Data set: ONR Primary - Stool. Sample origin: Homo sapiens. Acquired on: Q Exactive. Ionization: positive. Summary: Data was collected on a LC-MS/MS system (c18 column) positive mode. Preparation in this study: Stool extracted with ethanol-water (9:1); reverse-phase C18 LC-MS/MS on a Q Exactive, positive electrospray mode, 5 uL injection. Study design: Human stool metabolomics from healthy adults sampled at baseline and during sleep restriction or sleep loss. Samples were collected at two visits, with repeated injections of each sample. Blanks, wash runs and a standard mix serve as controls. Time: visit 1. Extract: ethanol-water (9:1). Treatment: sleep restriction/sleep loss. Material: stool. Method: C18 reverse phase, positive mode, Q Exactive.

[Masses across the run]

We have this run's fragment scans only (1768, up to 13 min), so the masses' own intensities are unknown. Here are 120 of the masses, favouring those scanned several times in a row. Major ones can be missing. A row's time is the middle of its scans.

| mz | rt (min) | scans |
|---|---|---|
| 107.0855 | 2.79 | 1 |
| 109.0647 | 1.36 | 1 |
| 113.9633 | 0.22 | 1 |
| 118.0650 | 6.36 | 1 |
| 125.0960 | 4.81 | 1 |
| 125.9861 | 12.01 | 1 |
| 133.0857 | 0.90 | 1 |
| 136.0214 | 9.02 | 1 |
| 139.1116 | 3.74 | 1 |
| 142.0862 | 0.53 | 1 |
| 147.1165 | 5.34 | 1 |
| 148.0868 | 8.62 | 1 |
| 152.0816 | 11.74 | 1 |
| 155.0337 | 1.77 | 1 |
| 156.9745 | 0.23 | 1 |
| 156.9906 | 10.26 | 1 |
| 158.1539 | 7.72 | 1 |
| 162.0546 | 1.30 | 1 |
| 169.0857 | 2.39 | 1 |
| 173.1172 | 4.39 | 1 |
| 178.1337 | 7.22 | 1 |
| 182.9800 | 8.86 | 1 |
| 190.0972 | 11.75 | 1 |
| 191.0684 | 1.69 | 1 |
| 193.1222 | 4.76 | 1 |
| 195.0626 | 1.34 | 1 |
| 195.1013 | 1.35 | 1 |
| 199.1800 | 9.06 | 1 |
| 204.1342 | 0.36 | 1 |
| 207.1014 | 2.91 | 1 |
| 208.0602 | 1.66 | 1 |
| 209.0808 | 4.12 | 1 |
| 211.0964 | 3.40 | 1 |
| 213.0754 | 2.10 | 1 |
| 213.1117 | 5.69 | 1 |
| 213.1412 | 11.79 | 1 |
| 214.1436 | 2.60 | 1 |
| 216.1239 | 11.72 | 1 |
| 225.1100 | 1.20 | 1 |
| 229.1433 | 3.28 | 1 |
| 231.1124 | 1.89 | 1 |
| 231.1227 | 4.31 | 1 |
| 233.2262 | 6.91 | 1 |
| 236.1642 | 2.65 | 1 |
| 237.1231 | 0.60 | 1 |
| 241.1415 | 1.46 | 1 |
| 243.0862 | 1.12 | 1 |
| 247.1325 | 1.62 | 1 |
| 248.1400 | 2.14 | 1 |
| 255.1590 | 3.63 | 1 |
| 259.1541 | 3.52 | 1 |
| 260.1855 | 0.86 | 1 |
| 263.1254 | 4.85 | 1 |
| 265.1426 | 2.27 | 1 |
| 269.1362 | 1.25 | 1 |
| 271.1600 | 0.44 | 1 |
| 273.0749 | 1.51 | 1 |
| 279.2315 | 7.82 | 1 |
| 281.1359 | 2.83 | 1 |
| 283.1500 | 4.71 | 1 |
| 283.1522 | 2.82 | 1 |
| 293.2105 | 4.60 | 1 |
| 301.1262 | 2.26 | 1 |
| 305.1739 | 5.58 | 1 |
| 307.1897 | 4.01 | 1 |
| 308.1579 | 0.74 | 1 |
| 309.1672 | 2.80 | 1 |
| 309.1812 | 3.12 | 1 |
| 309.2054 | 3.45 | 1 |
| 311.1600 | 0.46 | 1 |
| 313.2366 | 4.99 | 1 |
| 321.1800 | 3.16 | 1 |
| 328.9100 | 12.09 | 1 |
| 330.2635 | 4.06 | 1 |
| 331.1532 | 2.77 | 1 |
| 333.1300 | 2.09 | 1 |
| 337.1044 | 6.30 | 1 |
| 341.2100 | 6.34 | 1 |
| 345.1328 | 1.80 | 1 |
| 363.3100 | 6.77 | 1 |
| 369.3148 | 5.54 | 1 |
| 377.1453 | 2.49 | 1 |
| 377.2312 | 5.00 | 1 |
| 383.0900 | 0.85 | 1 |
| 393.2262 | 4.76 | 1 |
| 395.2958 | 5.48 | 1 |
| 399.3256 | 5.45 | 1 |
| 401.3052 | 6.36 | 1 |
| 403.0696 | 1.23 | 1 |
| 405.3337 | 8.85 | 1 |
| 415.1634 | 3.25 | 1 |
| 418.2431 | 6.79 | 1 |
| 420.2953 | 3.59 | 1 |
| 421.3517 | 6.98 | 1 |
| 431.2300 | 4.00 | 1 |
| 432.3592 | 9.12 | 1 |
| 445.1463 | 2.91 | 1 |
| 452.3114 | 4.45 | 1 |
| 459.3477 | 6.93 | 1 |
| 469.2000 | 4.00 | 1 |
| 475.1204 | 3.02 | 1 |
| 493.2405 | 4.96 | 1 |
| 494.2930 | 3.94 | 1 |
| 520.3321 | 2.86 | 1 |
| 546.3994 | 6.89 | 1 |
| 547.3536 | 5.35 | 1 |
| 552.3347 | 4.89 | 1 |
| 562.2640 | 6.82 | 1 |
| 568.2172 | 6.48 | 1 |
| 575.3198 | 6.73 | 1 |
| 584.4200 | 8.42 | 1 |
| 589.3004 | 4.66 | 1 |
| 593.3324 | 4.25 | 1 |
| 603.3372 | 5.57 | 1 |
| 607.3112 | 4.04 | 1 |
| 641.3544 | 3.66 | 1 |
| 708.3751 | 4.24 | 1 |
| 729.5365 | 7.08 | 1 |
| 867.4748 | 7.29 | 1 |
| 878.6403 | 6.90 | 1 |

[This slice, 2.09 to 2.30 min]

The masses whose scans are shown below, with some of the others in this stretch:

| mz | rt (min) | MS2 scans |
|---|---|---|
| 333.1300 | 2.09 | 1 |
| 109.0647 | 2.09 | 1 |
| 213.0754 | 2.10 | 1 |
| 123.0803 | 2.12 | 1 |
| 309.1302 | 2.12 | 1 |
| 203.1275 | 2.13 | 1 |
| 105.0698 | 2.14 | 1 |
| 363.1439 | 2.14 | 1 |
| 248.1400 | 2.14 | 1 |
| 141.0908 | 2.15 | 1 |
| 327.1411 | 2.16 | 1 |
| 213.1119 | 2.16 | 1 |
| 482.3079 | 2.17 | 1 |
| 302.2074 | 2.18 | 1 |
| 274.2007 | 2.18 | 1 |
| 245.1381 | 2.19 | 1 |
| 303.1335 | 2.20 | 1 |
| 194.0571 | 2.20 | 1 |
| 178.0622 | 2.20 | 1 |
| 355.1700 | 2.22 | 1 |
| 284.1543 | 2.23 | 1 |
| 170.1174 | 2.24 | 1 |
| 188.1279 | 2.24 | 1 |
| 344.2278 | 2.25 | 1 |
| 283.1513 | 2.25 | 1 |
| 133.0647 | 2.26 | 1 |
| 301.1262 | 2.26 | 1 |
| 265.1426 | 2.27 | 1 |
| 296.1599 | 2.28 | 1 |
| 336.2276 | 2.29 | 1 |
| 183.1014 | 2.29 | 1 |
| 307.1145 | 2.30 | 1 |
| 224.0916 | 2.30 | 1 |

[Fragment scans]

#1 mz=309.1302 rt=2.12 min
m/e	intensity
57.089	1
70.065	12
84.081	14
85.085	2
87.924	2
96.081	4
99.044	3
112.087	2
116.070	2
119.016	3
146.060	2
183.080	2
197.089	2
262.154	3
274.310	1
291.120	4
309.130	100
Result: Tentative formulas, best first: C12H17N6O4+ 0.88. The first would be C12H16N6O4 as [M+H]+. If C12H17N6O4+: peaks explained: 291.120 C12H15N6O3+, 146.060 C9H8NO+, 116.070 C5H10NO2+, 112.087 C5H10N3+, 99.044 C5H7O2+, 96.081 C6H10N+, 84.081 C5H10N+, 70.065 C4H8N+. Neutral losses: H2O to 291.120.

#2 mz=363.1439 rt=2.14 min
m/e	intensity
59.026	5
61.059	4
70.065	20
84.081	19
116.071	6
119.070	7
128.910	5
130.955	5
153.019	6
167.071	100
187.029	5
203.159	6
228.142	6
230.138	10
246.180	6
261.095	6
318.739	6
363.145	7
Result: Small ions: 167.071 C9H11O3+, 116.071 C5H10NO2+, 84.081 C5H10N+, 70.065 C4H8N+.

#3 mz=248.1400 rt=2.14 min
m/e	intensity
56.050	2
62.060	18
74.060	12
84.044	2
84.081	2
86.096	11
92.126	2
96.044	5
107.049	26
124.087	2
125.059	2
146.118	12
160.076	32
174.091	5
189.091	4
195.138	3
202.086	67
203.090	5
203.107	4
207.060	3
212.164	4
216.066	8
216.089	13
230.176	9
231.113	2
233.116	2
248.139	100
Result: Tentative composition C13H18N3O2+. This scan alone may not settle the call. (p = 0.62).
Fragment ions: 62.060 C2H8NO+; 74.060 C3H8NO+; 86.096 C5H12N+; 96.044 C5H6NO+; 107.049 C7H7O+; 160.076 C10H10NO+ (C3H8N2O lost); 174.091 C11H12NO+ (C2H6N2O lost); 189.091 C12H13O2+ (CH5N3 lost); 202.086 C12H12NO2+ (CH6N2 lost); 216.089 C12H12N2O2+•; 248.139 C13H18N3O2+ precursor

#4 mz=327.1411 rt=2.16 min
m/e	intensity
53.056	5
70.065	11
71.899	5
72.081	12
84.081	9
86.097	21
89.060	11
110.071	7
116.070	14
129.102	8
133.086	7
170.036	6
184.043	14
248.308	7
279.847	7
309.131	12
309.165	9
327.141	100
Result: Neutral losses: H2O to 309.131. Small ions: 133.086 C6H13O3+, 129.102 C6H13N2O+, 116.070 C5H10NO2+, 110.071 C5H8N3+, 89.060 C4H9O2+, 86.097 C5H12N+, 84.081 C5H10N+, 72.081 C4H10N+, 70.065 C4H8N+.

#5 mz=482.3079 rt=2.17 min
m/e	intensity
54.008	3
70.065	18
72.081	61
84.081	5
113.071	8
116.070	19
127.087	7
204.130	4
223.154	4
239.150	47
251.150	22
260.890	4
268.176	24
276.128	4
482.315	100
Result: Small ions: 127.087 C6H11N2O+, 116.070 C5H10NO2+, 113.071 C5H9N2O+, 84.081 C5H10N+, 72.081 C4H10N+, 70.065 C4H8N+.

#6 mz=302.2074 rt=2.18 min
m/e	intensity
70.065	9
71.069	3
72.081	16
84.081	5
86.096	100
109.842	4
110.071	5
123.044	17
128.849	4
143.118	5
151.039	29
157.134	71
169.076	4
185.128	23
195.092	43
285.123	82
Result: Tentative composition C14H28N3O4+. The call may need more than this one scan. (p = 0.57).
Chance of each structure for C14H27N3O4 [M+H]+: Val-Ala-Ile, CCC(C)C(NC(=O)C(C)NC(=O)C(N)C(C)C)C(=O)O (12%); Val-Ala-Leu, CC(C)CC(NC(=O)C(C)NC(=O)C(N)C(C)C)C(=O)O (6%); something else (82%)
Fragment ions: 70.065 C4H8N+; 72.081 C4H10N+; 84.081 C5H10N+; 86.096 C5H12N+; 110.071 C5H8N3+; 123.044 C7H7O2+; 143.118 C7H15N2O+; 151.039 C8H7O3+; 157.134 C8H17N2O+; 185.128 C9H17N2O2+

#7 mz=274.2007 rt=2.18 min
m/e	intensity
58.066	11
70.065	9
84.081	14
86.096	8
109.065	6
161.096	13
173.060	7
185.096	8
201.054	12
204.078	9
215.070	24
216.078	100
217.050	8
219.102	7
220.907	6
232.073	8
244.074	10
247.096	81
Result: Tentative composition C14H28NO4+. This scan alone may not settle the call. Much of the strong signal is not assigned to this ion.

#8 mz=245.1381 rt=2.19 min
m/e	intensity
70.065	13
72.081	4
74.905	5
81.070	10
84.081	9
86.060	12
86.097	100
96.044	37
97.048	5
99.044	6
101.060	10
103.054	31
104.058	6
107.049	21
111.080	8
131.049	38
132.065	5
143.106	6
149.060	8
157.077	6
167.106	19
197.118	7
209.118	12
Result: Neutral losses: 2 H2O to 209.118. Small ions: 143.106 C8H15O2+, 111.080 C7H11O+, 101.060 C5H9O2+, 99.044 C5H7O2+, 96.044 C5H6NO+, 86.097 C5H12N+, 86.060 C4H8NO+, 84.081 C5H10N+, 81.070 C6H9+, 70.065 C4H8N+.

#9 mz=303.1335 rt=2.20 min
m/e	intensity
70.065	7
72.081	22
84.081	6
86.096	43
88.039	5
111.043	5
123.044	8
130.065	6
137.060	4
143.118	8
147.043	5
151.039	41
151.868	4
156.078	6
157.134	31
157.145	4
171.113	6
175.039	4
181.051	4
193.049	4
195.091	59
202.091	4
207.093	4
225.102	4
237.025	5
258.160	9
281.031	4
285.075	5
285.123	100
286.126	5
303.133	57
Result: Tentatively Aspergillspin B, OCC(O)C(O)CC(O)c1nccc2c1[nH]c1ccccc12 (C16H18N2O4, [M+H]+). (p = 0.59).
Chance of each structure for C16H18N2O4 [M+H]+: Aspergillspin B, OCC(O)C(O)CC(O)c1nccc2c1[nH]c1ccccc12 (59%); something else (41%)
Fragment ions: 70.065 C4H8N+; 72.081 C4H10N+; 84.081 C5H10N+; 86.096 C5H12N+; 88.039 C3H6NO2+; 111.043 C6H7O2+; 123.044 C7H7O2+; 130.065 C9H8N+; 137.060 C8H9O2+; 147.043 C9H7O2+; 151.039 C8H7O3+; 171.113 C8H15N2O2+; 181.051 C9H9O4+; 195.091 C13H11N2+; 285.123 C16H17N2O3+ (H2O lost); 303.133 C16H19N2O4+ precursor

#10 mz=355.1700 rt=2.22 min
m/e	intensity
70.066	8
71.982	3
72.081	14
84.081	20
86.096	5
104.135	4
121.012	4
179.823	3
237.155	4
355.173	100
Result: Tentative formulas, best first: C13H27N2O9+ 0.08. Small ions: 86.096 C5H12N+, 84.081 C5H10N+, 72.081 C4H10N+, 70.066 C4H8N+.

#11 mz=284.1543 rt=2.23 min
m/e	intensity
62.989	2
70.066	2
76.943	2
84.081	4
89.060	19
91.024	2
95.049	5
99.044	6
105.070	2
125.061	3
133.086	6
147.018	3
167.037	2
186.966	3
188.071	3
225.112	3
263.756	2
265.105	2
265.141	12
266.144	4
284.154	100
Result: Small ions: 133.086 C6H13O3+, 95.049 C6H7O+, 89.060 C4H9O2+, 84.081 C5H10N+.

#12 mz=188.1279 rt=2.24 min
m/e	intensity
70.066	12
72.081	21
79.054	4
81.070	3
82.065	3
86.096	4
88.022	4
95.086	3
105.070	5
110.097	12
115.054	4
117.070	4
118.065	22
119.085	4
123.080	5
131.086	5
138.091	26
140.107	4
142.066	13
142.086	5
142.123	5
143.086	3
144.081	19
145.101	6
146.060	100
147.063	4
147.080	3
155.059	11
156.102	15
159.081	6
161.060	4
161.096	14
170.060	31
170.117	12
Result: Likely formula C9H17NO3 ([M+H]+, ion C9H18NO3+). Much of the strong signal is not assigned to this ion.

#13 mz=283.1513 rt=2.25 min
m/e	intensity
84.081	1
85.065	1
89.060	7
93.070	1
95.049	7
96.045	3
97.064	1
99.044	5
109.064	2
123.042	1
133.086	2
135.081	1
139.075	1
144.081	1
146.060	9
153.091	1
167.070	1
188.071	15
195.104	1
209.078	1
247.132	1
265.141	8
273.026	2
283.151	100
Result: Tentative composition C13H24NaO5+. The call may need more than this one scan. (p = 0.71).
Fragment ions: 85.065 C5H9O+; 89.060 C4H9O2+; 93.070 C7H9+; 95.049 C6H7O+; 99.044 C5H7O2+; 109.064 C7H9O+; 123.042 C5H8NaO2+; 133.086 C6H13O3+; 135.081 C9H11O+; 139.075 C8H11O2+; 153.091 C9H13O2+; 209.078 C9H14NaO4+ (C4H10O lost); 265.141 C13H22NaO4+ (H2O lost); 283.151 C13H24NaO5+ precursor

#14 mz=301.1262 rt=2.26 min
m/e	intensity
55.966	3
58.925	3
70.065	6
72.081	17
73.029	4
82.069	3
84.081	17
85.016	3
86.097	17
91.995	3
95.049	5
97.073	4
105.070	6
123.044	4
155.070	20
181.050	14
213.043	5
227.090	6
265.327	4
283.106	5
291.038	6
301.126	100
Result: Small ions: 123.044 C7H7O2+, 105.070 C8H9+, 95.049 C6H7O+, 86.097 C5H12N+, 84.081 C5H10N+, 73.029 C3H5O2+, 72.081 C4H10N+, 70.065 C4H8N+.

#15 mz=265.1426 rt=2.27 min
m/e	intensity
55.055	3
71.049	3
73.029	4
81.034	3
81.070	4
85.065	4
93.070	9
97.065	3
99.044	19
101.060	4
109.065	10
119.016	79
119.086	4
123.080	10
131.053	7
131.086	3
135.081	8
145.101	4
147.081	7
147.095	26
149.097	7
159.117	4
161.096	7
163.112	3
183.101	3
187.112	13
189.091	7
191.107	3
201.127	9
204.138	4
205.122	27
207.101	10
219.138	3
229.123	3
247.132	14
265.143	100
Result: Ion formula C15H21O4+; adduct and structure open. (p = 0.99).
Fragment ions: 73.029 C3H5O2+; 81.070 C6H9+; 85.065 C5H9O+; 93.070 C7H9+; 99.044 C5H7O2+; 101.060 C5H9O2+; 109.065 C7H9O+; 119.086 C9H11+; 123.080 C8H11O+; 135.081 C9H11O+; 145.101 C11H13+; 147.081 C10H11O+; 159.117 C12H15+; 161.096 C11H13O+; 163.112 C11H15O+; 183.101 C10H15O3+ (C5H6O lost); 187.112 C13H15O+ (C2H6O3 lost); 189.091 C12H13O2+ (C3H8O2 lost); 191.107 C12H15O2+ (C3H6O2 lost); 201.127 C14H17O+ (CH2O2 + H2O lost); 205.122 C13H17O2+ (C2H4O2 lost); 207.101 C12H15O3+ (C3H6O lost); 229.123 C15H17O2+ (2 H2O lost); 247.132 C15H19O3+ (H2O lost); 265.143 C15H21O4+ precursor

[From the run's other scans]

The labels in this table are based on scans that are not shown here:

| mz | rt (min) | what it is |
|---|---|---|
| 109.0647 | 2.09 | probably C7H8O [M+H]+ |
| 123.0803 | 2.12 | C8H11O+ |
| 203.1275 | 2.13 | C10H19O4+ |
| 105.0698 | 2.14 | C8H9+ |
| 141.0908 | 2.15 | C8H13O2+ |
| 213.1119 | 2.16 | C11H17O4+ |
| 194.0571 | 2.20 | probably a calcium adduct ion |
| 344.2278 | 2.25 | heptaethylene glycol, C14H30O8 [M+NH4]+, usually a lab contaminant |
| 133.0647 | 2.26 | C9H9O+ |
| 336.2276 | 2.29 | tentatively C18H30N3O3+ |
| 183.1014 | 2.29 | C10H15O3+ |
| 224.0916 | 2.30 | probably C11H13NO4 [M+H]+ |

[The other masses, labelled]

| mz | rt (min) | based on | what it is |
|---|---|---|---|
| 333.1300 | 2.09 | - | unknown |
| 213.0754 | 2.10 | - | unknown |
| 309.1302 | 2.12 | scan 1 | unknown |
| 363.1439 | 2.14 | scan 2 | unknown |
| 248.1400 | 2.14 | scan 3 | tentatively C13H18N3O2+ |
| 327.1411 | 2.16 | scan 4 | unknown |
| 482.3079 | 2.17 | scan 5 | unknown |
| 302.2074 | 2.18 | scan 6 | tentatively C14H28N3O4+ |
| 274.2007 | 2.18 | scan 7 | tentatively C14H28NO4+ (the spectrum may be mixed) |
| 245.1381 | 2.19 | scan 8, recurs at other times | unknown (perhaps background, or a peak's tail) |
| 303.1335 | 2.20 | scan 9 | tentatively Aspergillspin B, C16H18N2O4 [M+H]+ |
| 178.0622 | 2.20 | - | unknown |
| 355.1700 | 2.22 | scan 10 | unknown |
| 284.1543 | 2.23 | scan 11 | unknown |
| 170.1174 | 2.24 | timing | probably [M+H-H2O]+ of the molecule that gives 188.1279 (C9H17NO3) |
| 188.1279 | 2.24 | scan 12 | probably C9H17NO3 [M+H]+ (the spectrum may be mixed) |
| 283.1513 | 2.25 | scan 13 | tentatively C13H24NaO5+ |
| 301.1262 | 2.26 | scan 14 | unknown |
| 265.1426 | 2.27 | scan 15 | C15H21O4+ |
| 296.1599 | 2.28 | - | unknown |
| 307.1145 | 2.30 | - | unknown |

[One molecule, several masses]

- At 2.24 min, 2 masses probably come from one molecule, C9H17NO3: 188.1279 [M+H]+ and 170.1174 [M+H-H2O]+.